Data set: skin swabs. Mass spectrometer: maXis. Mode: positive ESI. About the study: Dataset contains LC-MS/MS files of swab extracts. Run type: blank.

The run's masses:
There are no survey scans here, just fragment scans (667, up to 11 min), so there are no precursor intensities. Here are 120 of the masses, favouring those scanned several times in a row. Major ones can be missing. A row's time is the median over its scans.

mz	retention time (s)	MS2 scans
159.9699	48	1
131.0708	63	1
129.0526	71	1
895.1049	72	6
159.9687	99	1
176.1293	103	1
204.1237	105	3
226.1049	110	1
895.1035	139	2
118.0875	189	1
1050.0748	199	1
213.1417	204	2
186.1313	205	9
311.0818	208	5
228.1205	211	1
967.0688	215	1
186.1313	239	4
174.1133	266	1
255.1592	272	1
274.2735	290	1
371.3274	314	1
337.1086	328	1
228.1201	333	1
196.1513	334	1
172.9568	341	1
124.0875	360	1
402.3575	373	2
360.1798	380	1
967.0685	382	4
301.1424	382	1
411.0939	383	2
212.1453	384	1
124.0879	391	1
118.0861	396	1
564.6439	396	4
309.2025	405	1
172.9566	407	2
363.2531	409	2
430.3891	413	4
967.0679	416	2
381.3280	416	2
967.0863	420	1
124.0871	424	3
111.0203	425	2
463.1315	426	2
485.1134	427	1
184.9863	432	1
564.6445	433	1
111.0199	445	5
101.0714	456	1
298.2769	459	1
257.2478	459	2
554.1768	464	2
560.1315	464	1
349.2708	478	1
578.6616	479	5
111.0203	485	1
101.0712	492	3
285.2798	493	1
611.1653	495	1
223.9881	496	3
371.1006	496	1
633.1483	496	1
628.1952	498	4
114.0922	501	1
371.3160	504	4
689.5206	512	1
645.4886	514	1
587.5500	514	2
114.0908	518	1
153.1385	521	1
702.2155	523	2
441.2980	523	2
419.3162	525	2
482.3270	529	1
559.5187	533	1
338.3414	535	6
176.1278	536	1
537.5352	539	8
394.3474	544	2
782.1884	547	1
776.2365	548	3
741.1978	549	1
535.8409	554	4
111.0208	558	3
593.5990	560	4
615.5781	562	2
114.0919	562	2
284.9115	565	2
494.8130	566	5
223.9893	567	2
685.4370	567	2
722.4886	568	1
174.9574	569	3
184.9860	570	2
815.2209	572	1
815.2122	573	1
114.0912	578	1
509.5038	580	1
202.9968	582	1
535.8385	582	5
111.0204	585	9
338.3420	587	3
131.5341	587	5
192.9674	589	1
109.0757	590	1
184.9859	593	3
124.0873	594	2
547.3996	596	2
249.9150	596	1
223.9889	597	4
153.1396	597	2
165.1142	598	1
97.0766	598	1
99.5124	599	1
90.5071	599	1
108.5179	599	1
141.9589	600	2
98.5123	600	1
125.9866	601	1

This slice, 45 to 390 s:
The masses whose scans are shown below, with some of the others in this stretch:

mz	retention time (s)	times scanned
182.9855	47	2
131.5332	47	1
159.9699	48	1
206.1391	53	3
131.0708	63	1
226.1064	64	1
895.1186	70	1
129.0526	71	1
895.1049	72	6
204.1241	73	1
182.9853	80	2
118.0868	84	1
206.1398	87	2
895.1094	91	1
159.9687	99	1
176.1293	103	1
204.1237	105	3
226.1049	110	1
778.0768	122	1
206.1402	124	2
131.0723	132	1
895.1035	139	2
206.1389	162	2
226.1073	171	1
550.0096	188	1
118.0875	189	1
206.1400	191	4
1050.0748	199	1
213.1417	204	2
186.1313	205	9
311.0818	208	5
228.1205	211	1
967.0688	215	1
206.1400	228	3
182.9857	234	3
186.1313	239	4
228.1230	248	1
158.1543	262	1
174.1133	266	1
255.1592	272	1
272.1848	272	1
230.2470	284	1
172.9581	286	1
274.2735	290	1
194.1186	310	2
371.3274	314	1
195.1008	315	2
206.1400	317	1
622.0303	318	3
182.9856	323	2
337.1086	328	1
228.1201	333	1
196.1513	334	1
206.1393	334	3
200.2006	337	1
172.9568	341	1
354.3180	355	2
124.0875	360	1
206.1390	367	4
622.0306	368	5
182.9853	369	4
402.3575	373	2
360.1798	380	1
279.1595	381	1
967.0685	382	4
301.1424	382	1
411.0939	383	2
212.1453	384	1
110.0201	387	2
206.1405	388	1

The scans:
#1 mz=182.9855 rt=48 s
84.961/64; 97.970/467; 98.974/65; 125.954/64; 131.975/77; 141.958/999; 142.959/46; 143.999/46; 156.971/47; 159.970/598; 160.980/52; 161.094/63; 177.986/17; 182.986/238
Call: Likely inorganic or metal-containing ion.

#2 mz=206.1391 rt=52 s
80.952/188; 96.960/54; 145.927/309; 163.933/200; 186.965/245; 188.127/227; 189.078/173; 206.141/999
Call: Ion formula C9H20NO4+; adduct and structure open. A better scan would help confirm this.

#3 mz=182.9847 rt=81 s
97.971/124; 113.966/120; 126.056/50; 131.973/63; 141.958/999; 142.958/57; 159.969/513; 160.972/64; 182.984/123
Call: Likely inorganic or metal-containing ion.

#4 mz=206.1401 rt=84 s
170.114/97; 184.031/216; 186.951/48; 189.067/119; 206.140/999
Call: Ion formula probably C9H20NO4+. A better scan would help confirm this.

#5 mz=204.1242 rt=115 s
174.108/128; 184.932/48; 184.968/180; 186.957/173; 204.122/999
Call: Ion formula probably C9H18NO4+. This ion alone may not settle the call.

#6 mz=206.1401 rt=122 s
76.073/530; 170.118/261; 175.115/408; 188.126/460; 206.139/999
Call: Ion formula C9H20NO4+; adduct and structure open.

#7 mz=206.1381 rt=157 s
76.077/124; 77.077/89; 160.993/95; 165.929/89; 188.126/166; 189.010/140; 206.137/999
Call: [M+H]+ of C9H19NO4; best candidate, uncertain: Dexpanthenol, CC(C)(CO)C(O)C(=O)NCCCO.

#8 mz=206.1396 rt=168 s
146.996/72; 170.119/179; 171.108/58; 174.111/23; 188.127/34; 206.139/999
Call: Ion formula probably C9H20NO4+.
Structure candidates for C9H19NO4 [M+H]+, most likely first:
39% Dexpanthenol, CC(C)(CO)C(O)C(=O)NCCCO
5% CCCC(O)C1NC(CO)C(O)C1O
56% none of these
Fragment ions:
170.119 = C9H16NO2+ (loss of 2 H2O)
174.111 = C8H16NO3+ (loss of CH4O)
188.127 = C9H18NO3+ (loss of H2O)
206.139 = C9H20NO4+ (precursor)

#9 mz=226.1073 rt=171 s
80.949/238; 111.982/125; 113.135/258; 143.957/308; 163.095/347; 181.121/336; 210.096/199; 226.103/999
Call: Ion formula probably C9H17NNaO4+. This ion alone may not settle the call.

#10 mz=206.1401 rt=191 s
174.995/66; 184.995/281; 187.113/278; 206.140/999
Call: Ion formula C9H20NO4+; adduct and structure open. A better scan would help confirm this.

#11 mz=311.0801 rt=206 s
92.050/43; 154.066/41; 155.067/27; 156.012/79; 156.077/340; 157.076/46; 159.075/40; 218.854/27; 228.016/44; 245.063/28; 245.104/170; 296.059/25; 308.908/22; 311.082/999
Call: [M+H]+ of C12H14N4O4S, probably Sulfadimethoxine, COc1cc(NS(=O)(=O)c2ccc(N)cc2)nc(OC)n1.
Structure candidates for C12H14N4O4S [M+H]+, most likely first:
81% Sulfadimethoxine, COc1cc(NS(=O)(=O)c2ccc(N)cc2)nc(OC)n1
11% Sulfadoxine, COc1ncnc(NS(=O)(=O)c2ccc(N)cc2)c1OC
5% sulphamoprine, COc1cc(OC)nc(NS(=O)(=O)c2ccc(N)cc2)n1
3% none of these
Fragment ions:
92.050 = C6H6N+ (piece *c1ccc(N)cc1)
156.012 = C6H6NO2S+ (piece *S(=O)(=O)c1ccc(N)cc1)
156.077 = C6H10N3O2+ (piece *Nc1cc(OC)nc(OC)n1)
157.076 = C10H9N2+
159.075 = C6H11N2O3+
245.104 = C12H13N4O2+ (loss of H2O2S)
311.082 = C12H15N4O4S+ (precursor)

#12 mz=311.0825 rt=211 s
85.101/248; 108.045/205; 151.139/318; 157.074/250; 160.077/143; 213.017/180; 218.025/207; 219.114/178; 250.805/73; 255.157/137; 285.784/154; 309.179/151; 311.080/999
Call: Ion formula C12H15N4O4S+; adduct and structure open. A better scan would help confirm this.

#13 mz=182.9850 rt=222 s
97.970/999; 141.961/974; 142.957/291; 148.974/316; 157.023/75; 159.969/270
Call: Reads as iron adduct ion (FeC5H7N2O2+).

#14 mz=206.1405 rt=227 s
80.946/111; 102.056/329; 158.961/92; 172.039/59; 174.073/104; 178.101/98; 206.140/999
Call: Ion formula C9H20NO4+; adduct and structure open. A better scan would help confirm this.

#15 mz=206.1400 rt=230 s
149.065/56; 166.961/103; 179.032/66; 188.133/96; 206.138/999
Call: Ion formula C9H20NO4+; adduct and structure open. A better scan would help confirm this.

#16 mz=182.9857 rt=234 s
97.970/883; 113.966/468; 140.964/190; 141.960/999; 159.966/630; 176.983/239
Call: Likely inorganic or metal-containing ion.

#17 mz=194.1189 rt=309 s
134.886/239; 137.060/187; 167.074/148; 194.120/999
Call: Ion formula probably C11H16NO2+. A better scan would help confirm this.

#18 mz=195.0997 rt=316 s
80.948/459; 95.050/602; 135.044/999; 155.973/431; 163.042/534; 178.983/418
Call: Ion formula C11H15O3+; adduct and structure open. A better scan would help confirm this.

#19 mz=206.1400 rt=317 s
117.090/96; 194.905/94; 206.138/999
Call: Ion formula C9H20NO4+; adduct and structure open. A better scan would help confirm this.
Fragment ions:
117.090 = C6H13O2+ (loss of C3H7NO2)
206.138 = C9H20NO4+ (precursor)

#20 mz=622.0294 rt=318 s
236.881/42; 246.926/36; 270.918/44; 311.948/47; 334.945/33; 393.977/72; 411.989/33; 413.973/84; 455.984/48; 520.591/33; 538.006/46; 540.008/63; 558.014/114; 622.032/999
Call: Mass differences fit CH2O2 + H2O to 558.014.

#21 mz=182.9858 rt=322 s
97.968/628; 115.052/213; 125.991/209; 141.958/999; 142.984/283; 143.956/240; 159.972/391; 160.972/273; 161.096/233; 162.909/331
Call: Reads as iron adduct ion (FeC5H7N2O2+).

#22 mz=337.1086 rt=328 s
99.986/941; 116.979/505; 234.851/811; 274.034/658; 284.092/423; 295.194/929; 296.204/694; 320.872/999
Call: Ion formula C18H18NaO5+; adduct and structure open. This ion alone may not settle the call.

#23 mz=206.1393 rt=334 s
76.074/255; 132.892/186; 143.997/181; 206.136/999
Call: Ion formula probably C9H20NO4+.

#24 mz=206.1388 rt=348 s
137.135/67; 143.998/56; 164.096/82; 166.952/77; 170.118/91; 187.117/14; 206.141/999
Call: Ion formula C9H20NO4+; adduct and structure open. A better scan would help confirm this.

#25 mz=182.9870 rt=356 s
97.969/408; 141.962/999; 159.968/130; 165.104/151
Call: Reads as iron adduct ion (FeC5H7N2O2+).

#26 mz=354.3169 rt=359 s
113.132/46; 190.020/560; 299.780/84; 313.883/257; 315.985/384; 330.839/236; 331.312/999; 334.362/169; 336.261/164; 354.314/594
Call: Ion formula C23H41NNa+; adduct and structure open. This ion alone may not settle the call. Some main peaks are unassigned, so the spectrum may be mixed.

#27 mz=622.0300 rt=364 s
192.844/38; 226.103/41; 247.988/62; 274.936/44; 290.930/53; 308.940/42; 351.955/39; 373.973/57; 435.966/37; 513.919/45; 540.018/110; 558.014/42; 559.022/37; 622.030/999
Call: Mass differences fit CH2O2 + H2O to 558.014.

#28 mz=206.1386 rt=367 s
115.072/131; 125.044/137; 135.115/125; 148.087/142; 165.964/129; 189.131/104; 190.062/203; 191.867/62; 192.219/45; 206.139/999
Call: Ion formula C9H20NO4+; adduct and structure open. A better scan would help confirm this.

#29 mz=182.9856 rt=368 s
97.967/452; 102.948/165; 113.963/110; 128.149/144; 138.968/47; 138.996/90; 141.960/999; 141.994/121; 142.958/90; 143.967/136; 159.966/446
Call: Likely inorganic or metal-containing ion.

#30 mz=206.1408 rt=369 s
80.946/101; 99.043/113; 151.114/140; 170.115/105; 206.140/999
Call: Ion formula probably C9H20NO4+. A better scan would help confirm this.

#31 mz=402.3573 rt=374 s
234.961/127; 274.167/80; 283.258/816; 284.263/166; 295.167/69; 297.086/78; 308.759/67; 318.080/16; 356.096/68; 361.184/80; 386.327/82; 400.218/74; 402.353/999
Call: Ion formula probably C23H48NO4+. A better scan would help confirm this. Some main peaks are unassigned, so the spectrum may be mixed.

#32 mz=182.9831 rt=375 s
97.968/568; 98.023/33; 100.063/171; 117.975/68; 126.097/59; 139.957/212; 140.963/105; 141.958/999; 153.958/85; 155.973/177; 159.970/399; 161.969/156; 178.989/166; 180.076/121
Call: Likely inorganic or metal-containing ion. A better scan would help confirm this.

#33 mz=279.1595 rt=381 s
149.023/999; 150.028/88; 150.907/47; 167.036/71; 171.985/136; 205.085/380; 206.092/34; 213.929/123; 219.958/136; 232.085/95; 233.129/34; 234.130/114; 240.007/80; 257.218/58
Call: C16H23O4+; most likely C16H22O4 as [M+H]+. No structure assigned. Class: Benzene and substituted derivatives. A better scan would help confirm this.
Structure candidates for C16H22O4 [M+H]+, most likely first:
10% Dibutyl phthalate, CCCCOC(=O)c1ccccc1C(=O)OCCCC
90% none of these
Fragment ions:
149.023 = C8H5O3+
205.085 = C12H13O3+ (loss of C4H10O)

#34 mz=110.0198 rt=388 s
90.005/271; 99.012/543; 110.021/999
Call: Likely inorganic or metal-containing ion. A better scan would help confirm this.

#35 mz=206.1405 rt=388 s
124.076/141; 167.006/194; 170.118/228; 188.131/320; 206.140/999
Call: C9H20NO4+; most likely C9H19NO4 as [M+H]+. No structure assigned.

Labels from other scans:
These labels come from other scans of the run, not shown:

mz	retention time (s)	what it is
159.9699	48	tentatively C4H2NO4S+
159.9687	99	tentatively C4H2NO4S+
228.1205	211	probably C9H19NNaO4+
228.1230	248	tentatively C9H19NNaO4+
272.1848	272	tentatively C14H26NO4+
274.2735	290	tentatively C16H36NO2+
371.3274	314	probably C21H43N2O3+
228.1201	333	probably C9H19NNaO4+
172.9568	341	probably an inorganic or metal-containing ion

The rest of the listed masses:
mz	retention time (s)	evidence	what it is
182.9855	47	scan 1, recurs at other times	probably an inorganic or metal-containing ion (perhaps background, or a peak's tail)
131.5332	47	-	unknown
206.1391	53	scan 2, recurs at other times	probably C9H20NO4+ (perhaps background, or a peak's tail)
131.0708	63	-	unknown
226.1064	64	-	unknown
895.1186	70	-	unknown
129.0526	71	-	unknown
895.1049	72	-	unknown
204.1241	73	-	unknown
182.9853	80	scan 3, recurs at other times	probably an inorganic or metal-containing ion (perhaps background, or a peak's tail)
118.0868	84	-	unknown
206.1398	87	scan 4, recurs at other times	tentatively C9H20NO4+ (perhaps background, or a peak's tail)
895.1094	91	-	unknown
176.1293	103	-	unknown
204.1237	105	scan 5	tentatively C9H18NO4+
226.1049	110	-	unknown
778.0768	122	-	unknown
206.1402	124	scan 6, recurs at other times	probably C9H20NO4+ (perhaps background, or a peak's tail)
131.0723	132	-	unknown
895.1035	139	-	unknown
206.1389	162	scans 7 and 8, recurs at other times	tentatively Dexpanthenol, C9H19NO4 [M+H]+ (perhaps background, or a peak's tail)
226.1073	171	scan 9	tentatively C9H17NNaO4+
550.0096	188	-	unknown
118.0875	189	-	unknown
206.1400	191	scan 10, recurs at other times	probably C9H20NO4+ (perhaps background, or a peak's tail)
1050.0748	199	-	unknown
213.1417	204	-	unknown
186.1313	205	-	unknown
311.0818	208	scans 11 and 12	likely Sulfadimethoxine, C12H14N4O4S [M+H]+, often an added standard
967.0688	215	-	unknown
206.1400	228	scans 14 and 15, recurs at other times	probably C9H20NO4+ (perhaps background, or a peak's tail)
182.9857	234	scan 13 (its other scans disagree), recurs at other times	probably an iron adduct ion (perhaps background, or a peak's tail)
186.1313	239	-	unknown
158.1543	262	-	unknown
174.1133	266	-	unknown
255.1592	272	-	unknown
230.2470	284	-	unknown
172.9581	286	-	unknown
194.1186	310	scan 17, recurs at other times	tentatively C11H16NO2+ (perhaps background, or a peak's tail)
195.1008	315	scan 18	probably C11H15O3+
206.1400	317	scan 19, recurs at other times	probably C9H20NO4+ (perhaps background, or a peak's tail)
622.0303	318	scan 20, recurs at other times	unknown (perhaps background, or a peak's tail)
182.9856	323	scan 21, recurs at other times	probably an iron adduct ion (perhaps background, or a peak's tail)
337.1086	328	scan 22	probably C18H18NaO5+
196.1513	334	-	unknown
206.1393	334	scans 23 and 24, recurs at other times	tentatively C9H20NO4+ (perhaps background, or a peak's tail)
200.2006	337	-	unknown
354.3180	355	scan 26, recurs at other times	probably C23H41NNa+ (the spectrum may be mixed) (perhaps background, or a peak's tail)
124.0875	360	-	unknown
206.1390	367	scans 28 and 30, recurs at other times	probably C9H20NO4+ (perhaps background, or a peak's tail)
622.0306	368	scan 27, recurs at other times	unknown (perhaps background, or a peak's tail)
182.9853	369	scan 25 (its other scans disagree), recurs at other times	probably an iron adduct ion (perhaps background, or a peak's tail)
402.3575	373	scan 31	tentatively C23H48NO4+ (the spectrum may be mixed)
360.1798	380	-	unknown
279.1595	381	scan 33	probably C16H22O4 [M+H]+
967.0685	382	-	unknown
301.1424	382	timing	probably [M+Na]+ of the molecule that gives 279.1595 (C16H22O4)
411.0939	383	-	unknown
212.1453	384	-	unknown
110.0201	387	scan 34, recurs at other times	probably an inorganic or metal-containing ion (perhaps background, or a peak's tail)
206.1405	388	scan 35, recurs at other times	probably C9H19NO4 [M+H]+ (perhaps background, or a peak's tail)

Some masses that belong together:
- At 381 s, 2 masses probably come from one molecule, C16H22O4: 279.1595 [M+H]+ and 301.1424 [M+Na]+.